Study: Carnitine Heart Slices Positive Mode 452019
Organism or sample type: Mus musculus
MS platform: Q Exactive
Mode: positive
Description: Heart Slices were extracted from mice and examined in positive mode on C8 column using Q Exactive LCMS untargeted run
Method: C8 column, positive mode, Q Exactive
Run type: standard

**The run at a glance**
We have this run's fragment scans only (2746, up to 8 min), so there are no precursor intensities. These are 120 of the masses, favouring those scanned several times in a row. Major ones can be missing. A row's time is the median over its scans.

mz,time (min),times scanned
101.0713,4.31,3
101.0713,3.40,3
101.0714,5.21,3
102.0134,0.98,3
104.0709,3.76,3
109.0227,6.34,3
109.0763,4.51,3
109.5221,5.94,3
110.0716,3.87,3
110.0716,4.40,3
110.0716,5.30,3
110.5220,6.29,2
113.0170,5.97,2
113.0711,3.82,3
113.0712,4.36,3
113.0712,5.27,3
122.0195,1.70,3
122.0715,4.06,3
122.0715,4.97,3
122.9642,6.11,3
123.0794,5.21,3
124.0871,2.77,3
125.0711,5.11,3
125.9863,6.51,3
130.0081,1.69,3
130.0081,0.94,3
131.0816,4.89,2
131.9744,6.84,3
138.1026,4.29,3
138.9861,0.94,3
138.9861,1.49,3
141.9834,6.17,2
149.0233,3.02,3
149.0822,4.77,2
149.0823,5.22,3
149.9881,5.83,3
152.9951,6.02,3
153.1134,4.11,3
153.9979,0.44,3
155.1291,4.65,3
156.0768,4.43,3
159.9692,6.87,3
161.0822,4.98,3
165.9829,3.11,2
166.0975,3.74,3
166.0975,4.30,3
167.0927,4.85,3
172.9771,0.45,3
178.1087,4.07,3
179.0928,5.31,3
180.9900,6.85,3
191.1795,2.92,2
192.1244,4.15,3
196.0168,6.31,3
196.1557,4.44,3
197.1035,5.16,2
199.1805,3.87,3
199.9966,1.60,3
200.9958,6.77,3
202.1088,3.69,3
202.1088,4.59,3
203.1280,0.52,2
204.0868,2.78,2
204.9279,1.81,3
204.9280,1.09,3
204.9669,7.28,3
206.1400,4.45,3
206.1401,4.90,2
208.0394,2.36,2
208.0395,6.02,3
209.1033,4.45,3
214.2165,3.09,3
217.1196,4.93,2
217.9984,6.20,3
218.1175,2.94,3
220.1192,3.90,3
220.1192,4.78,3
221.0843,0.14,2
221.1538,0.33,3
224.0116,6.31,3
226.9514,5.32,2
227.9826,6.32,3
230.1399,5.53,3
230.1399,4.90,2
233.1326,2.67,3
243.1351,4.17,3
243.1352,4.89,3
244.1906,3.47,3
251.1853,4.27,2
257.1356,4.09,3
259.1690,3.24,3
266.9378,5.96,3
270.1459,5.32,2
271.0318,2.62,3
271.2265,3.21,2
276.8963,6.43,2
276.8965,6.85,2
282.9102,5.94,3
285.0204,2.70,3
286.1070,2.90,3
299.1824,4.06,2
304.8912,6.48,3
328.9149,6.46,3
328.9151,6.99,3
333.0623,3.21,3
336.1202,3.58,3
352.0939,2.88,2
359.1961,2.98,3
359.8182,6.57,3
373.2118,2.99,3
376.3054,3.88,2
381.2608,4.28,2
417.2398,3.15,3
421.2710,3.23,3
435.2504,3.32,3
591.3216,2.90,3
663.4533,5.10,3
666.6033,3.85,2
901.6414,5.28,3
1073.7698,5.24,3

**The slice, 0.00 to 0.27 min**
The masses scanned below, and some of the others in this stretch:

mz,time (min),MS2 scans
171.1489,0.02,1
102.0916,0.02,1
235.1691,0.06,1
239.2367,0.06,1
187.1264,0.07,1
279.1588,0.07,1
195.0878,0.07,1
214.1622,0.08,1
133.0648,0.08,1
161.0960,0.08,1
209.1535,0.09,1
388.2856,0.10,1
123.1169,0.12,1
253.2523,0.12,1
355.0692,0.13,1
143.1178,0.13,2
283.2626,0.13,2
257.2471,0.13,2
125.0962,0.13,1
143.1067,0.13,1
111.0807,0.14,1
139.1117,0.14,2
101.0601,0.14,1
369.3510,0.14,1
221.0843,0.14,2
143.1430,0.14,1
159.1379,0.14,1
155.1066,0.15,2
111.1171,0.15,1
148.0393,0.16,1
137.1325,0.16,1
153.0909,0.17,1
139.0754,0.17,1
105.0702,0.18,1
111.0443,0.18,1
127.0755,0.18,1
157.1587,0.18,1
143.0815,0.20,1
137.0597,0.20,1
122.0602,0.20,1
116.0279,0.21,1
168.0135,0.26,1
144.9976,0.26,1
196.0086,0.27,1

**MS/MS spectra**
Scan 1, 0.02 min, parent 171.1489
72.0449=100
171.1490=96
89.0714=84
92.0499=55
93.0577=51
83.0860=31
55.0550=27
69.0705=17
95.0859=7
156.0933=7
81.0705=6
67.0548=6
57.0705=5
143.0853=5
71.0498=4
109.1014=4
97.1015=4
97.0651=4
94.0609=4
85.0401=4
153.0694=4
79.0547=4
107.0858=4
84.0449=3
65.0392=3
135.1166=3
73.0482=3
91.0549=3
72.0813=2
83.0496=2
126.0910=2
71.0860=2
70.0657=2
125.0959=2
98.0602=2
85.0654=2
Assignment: Likely formula C9H18N2O ([M+H]+, ion C9H19N2O+). (p = 0.80).
Possible structures for C9H18N2O [M+H]+ (probability): 3-Cyclohexyl-1,1-dimethylurea, CN(C)C(=O)NC1CCCCC1, p=16%; other, p=84%
Peak formulas, by exact mass: 171.1490 precursor; 109.1014 C8H13+ (loss of CH6N2O); 97.1015 C7H13+ (loss of C2H6N2O); 95.0859 C7H11+ (loss of C2H8N2O); 93.0577 C6H7N+•; 92.0499 C6H6N+; 89.0714 C3H9N2O+ (loss of C6H10); 83.0860 C6H11+ (loss of C3H8N2O); 81.0705 C6H9+ (loss of C3H10N2O); 72.0449 C3H6NO+ (loss of C6H13N); 71.0498 C4H7O+; 69.0705 C5H9+; 67.0548 C5H7+; 57.0705 C4H9+; 55.0550 C4H7+

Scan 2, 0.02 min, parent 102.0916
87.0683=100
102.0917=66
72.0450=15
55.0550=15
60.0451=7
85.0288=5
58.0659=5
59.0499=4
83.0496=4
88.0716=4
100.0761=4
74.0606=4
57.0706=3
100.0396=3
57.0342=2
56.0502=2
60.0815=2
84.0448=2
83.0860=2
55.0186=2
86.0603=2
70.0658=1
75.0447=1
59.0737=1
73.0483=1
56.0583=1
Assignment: Ion formula probably C5H12NO+. (p = 0.80).
Peak formulas, by exact mass: 102.0917 precursor; 72.0450 C3H6NO+ (loss of C2H6); 60.0451 C2H6NO+ (loss of C3H6); 59.0499 C3H7O+ (loss of C2H5N); 58.0659 C3H8N+ (loss of C2H4O); 55.0550 C4H7+ (loss of CH5NO)

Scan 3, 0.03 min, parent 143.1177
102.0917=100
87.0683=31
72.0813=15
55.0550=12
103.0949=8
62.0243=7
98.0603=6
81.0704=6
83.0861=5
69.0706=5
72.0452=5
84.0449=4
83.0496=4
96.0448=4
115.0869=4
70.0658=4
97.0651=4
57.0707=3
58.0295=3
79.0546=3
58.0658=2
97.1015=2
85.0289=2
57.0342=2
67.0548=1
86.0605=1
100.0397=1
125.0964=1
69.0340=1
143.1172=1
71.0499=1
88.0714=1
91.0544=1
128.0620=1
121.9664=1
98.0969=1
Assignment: Ion formula probably C7H15N2O+. (p = 0.90).
Peak formulas, by exact mass: 143.1172 precursor; 102.0917 C5H12NO+ (loss of C2H3N); 98.0603 C5H8NO+ (loss of C2H7N); 84.0449 C4H6NO+ (loss of C3H9N); 83.0861 C6H11+ (loss of CH4N2O); 83.0496 C5H7O+ (loss of C2H8N2); 81.0704 C6H9+ (loss of CH6N2O); 72.0813 C4H10N+ (loss of C3H5NO); 72.0452 C3H6NO+ (loss of C4H9N); 69.0706 C5H9+ (loss of C2H6N2O); 55.0550 C4H7+ (loss of C3H8N2O)

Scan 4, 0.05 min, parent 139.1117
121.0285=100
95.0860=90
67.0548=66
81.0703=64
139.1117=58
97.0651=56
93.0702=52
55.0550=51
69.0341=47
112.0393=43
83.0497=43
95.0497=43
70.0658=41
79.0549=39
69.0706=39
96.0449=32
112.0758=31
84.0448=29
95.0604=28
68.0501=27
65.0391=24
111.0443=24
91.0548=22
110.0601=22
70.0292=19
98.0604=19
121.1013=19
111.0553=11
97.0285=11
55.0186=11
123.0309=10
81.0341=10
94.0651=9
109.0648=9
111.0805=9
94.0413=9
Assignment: Losses from the precursor: H2O to 121.1013, C3H6 to 97.0651, C2H6O to 93.0702, C4H8 to 83.0497. Fragments with one fitting formula: 121.1013 C9H13+, 111.0805 C7H11O+, 109.0648 C7H9O+, 97.0651 C6H9O+, 95.0860 C7H11+, 95.0604 C5H7N2+, 94.0651 C6H8N+, 93.0702 C7H9+, 83.0497 C5H7O+, 81.0703 C6H9+, 69.0341 C4H5O+, 68.0501 C4H6N+, 67.0548 C5H7+, 65.0391 C5H5+. No formula scored well. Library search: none.

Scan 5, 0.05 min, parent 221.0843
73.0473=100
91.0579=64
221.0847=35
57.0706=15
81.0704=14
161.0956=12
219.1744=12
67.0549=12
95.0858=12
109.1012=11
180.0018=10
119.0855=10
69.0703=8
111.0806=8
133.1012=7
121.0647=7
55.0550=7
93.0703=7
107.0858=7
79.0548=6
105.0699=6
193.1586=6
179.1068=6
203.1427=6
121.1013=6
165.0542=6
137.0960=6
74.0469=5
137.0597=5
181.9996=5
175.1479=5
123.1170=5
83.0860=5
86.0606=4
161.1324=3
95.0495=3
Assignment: Fragments with one fitting formula: 133.1012 C10H13+, 119.0855 C9H11+, 111.0806 C7H11O+, 109.1012 C8H13+, 107.0858 C8H11+, 105.0699 C8H9+, 95.0858 C7H11+, 93.0703 C7H9+, 81.0704 C6H9+, 79.0548 C6H7+, 69.0703 C5H9+. No formula scored well. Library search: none.

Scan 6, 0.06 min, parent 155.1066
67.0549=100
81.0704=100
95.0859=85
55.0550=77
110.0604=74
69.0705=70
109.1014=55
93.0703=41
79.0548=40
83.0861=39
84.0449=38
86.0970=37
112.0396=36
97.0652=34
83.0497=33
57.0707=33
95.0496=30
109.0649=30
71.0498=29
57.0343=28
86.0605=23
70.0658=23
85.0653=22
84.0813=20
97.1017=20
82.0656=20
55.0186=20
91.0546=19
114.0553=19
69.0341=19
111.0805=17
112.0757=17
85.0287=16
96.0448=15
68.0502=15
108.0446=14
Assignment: Losses from the precursor: CH2O2 to 109.1014, C2H6O to 109.0649, C2H4O2 to 95.0859. Fragments with one fitting formula: 112.0757 C6H10NO+, 111.0805 C7H11O+, 110.0604 C6H8NO+, 109.1014 C8H13+, 109.0649 C7H9O+, 97.1017 C7H13+, 97.0652 C6H9O+, 96.0448 C5H6NO+, 95.0859 C7H11+, 95.0496 C6H7O+, 93.0703 C7H9+, 86.0970 C5H12N+, 86.0605 C4H8NO+, 85.0653 C5H9O+, 85.0287 C4H5O2+, 84.0813 C5H10N+, 84.0449 C4H6NO+, 83.0861 C6H11+, 83.0497 C5H7O+, 82.0656 C5H8N+, 81.0704 C6H9+, 79.0548 C6H7+. Often a marker: 86.0970 (leucine or isoleucine immonium), 84.0813 (lysine or pipecolate immonium), 84.0449 (glutamate or glutamine fragment); isomers are possible. No formula scored well. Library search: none.

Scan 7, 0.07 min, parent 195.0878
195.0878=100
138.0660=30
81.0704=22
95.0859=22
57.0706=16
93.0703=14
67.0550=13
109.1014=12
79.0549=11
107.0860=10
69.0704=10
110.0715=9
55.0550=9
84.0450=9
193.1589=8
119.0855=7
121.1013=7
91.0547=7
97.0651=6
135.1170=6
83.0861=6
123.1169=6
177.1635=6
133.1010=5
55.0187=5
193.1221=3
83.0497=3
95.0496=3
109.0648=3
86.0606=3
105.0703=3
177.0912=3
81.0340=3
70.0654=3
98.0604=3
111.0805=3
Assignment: Ion formula probably C8H11N4O2+. (p = 0.69).
Peak formulas, by exact mass: 195.0878 precursor; 138.0660 C6H8N3O+ (loss of C2H3NO); 110.0715 C5H8N3+ (loss of C3H3NO2); 98.0604 C5H8NO+ (loss of C3H3N3O); 97.0651 C6H9O+ (loss of C2H2N4O); 95.0496 C6H7O+; 86.0606 C4H8NO+; 84.0450 C4H6NO+; 83.0861 C6H11+; 83.0497 C5H7O+; 81.0704 C6H9+; 81.0340 C5H5O+; 79.0549 C6H7+; 70.0654 C4H8N+; 69.0704 C5H9+; 67.0550 C5H7+; 57.0706 C4H9+; 55.0550 C4H7+; 55.0187 C3H3O+

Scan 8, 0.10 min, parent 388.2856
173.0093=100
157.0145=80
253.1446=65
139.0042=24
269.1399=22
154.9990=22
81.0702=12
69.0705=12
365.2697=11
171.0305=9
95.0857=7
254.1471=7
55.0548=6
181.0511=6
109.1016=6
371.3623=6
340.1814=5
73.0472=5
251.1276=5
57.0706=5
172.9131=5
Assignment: Fragments with one fitting formula: 109.1016 C8H13+, 95.0857 C7H11+, 81.0702 C6H9+, 55.0548 C4H7+. No formula scored well. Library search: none.

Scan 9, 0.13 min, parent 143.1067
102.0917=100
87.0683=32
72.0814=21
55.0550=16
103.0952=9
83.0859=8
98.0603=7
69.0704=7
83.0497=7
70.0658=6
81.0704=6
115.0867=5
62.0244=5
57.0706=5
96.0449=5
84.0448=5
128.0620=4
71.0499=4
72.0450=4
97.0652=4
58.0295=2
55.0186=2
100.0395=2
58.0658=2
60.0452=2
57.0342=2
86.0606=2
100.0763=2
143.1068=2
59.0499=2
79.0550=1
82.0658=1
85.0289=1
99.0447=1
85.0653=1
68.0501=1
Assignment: The ion is C8H15O2+. A better scan would help confirm this. Some main peaks are unassigned, so the spectrum may be mixed.

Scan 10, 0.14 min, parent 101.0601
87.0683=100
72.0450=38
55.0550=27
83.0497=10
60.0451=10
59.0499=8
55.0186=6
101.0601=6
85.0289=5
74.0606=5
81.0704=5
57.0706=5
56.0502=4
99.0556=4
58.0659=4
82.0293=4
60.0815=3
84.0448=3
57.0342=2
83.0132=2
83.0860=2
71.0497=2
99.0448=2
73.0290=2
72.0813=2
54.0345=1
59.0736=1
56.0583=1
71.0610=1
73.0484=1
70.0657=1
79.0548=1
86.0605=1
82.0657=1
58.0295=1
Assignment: Ion formula probably C5H9O2+. A better scan would help confirm this. Some main peaks are unassigned, so the spectrum may be mixed.

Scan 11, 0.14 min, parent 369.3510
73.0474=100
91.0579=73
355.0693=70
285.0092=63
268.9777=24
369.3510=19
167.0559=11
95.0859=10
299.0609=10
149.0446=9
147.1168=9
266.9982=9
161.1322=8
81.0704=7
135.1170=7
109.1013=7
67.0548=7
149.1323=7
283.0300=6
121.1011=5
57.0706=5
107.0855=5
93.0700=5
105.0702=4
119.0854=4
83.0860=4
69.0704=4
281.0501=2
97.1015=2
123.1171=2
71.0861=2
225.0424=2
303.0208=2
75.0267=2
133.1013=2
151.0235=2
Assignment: The ion is C27H45+. A better scan would help confirm this. Some main peaks are unassigned, so the spectrum may be mixed.

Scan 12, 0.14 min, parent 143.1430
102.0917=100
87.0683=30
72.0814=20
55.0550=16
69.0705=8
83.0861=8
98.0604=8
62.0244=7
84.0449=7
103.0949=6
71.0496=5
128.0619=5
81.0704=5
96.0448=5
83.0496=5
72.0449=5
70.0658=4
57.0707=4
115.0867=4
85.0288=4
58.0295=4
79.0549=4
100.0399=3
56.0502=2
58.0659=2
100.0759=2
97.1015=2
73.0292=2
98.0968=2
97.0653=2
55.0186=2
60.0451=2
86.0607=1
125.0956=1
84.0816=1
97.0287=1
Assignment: Likely formula C9H18O ([M+H]+, ion C9H19O+). Some main peaks are unassigned, so the spectrum may be mixed.

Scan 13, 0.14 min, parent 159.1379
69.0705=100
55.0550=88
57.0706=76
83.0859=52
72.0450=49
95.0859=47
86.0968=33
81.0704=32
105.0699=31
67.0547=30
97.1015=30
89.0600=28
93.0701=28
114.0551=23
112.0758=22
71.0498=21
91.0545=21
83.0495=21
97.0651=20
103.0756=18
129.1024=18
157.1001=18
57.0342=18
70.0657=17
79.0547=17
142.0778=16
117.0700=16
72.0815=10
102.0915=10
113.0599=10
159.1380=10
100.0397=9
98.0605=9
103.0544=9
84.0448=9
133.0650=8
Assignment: Losses from the precursor: C4H8 to 103.0756. Fragments with one fitting formula: 129.1024 C6H13N2O+, 103.0756 C5H11O2+, 102.0915 C5H12NO+, 97.1015 C7H13+, 89.0600 C4H9O2+, 86.0968 C5H12N+, 83.0859 C6H11+. Often a marker: 89.0600 (polyethylene glycol unit), 86.0968 (leucine or isoleucine immonium); isomers are possible. No formula scored well. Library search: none.

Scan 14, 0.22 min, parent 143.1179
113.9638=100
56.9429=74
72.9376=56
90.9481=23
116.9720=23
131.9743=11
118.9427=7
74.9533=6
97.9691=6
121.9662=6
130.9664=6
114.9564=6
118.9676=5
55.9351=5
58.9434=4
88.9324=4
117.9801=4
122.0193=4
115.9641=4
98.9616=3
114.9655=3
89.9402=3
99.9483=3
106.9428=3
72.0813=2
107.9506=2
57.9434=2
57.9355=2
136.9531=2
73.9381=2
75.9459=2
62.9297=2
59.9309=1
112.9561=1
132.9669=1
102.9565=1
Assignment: Likely inorganic or metal-containing ion. (p = 0.80)

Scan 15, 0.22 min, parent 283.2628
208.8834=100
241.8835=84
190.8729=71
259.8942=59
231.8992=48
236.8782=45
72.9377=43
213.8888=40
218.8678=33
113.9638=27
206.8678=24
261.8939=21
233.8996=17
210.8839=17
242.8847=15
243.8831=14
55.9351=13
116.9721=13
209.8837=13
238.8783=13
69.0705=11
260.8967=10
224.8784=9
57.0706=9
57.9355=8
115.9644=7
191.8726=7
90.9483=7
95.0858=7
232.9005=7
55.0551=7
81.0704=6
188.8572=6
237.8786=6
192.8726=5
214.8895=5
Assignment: Likely inorganic or metal-containing ion. (p = 0.80)

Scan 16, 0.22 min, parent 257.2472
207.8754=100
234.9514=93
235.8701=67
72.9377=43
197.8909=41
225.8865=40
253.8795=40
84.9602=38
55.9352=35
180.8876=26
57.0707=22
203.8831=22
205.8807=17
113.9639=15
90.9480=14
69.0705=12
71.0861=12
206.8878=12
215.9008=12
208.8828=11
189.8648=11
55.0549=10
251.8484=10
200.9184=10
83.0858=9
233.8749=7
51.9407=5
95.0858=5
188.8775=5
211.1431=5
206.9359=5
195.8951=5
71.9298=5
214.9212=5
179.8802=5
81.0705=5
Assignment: Likely formula C16H32O2 ([M+H]+, ion C16H33O2+). Some main peaks are unassigned, so the spectrum may be mixed.

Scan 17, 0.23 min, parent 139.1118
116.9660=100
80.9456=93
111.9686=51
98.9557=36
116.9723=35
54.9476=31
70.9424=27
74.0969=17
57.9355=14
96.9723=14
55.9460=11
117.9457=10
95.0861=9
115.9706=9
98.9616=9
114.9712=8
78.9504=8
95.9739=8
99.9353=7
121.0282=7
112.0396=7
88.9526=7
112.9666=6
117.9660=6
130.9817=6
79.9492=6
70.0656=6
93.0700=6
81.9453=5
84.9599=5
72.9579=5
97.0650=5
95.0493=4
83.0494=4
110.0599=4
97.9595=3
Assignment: Likely inorganic or metal-containing ion. (p = 0.80)

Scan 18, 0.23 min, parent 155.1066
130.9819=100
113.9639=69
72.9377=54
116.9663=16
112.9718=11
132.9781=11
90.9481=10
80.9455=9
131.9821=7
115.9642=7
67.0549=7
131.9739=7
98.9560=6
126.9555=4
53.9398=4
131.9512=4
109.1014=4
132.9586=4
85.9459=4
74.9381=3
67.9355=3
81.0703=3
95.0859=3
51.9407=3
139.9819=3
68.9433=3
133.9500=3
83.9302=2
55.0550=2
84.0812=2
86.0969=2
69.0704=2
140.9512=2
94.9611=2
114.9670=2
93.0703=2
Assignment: The ion is C9H15O2+. A better scan would help confirm this. Some main peaks are unassigned, so the spectrum may be mixed.

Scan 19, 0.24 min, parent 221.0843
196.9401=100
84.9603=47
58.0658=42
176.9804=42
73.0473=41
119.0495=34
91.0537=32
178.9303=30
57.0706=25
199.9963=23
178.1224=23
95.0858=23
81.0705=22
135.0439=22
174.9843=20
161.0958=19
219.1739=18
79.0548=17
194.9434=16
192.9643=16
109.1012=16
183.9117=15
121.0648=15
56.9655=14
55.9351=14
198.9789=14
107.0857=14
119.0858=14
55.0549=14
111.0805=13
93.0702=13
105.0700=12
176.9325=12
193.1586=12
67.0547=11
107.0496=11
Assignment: Fragments with one fitting formula: 119.0858 C9H11+, 111.0805 C7H11O+, 109.1012 C8H13+, 107.0857 C8H11+, 105.0700 C8H9+, 95.0858 C7H11+, 93.0702 C7H9+, 91.0537 C7H7+, 81.0705 C6H9+, 79.0548 C6H7+, 67.0547 C5H7+. Often a marker: 91.0537 (benzyl or tropylium); isomers are possible. No formula scored well. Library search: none.

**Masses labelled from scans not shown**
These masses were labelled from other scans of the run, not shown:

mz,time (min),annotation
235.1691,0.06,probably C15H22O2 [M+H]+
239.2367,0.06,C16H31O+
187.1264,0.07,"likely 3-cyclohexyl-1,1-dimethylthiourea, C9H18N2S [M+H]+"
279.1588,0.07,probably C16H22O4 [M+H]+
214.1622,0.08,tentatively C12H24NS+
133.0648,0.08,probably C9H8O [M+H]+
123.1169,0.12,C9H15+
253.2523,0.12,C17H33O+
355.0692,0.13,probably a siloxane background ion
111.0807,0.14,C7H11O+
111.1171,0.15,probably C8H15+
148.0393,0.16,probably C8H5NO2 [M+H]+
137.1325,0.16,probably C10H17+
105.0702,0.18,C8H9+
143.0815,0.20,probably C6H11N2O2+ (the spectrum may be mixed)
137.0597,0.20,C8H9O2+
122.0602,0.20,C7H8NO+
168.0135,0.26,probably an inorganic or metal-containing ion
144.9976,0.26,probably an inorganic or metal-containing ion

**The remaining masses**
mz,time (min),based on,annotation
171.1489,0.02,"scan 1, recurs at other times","probably C9H18N2O [M+H]+ (perhaps background, or a peak's tail)"
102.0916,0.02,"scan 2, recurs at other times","tentatively C5H12NO+ (perhaps background, or a peak's tail)"
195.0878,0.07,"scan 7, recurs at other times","tentatively C8H11N4O2+ (perhaps background, or a peak's tail)"
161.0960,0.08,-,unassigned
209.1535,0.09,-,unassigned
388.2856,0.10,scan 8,unassigned
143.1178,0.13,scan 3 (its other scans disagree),tentatively C7H15N2O+
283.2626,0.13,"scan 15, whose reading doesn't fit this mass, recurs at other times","unassigned (perhaps background, or a peak's tail)"
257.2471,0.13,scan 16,probably C16H32O2 [M+H]+ (the spectrum may be mixed)
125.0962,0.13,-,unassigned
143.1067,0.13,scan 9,probably C8H15O2+ (the spectrum may be mixed)
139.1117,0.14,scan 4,unassigned
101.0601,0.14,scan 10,tentatively C5H9O2+ (the spectrum may be mixed)
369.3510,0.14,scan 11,probably C27H45+ (the spectrum may be mixed)
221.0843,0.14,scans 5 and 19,unassigned
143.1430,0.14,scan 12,probably C9H18O [M+H]+ (the spectrum may be mixed)
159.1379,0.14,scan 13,unassigned
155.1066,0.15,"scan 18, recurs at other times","probably C9H15O2+ (the spectrum may be mixed) (perhaps background, or a peak's tail)"
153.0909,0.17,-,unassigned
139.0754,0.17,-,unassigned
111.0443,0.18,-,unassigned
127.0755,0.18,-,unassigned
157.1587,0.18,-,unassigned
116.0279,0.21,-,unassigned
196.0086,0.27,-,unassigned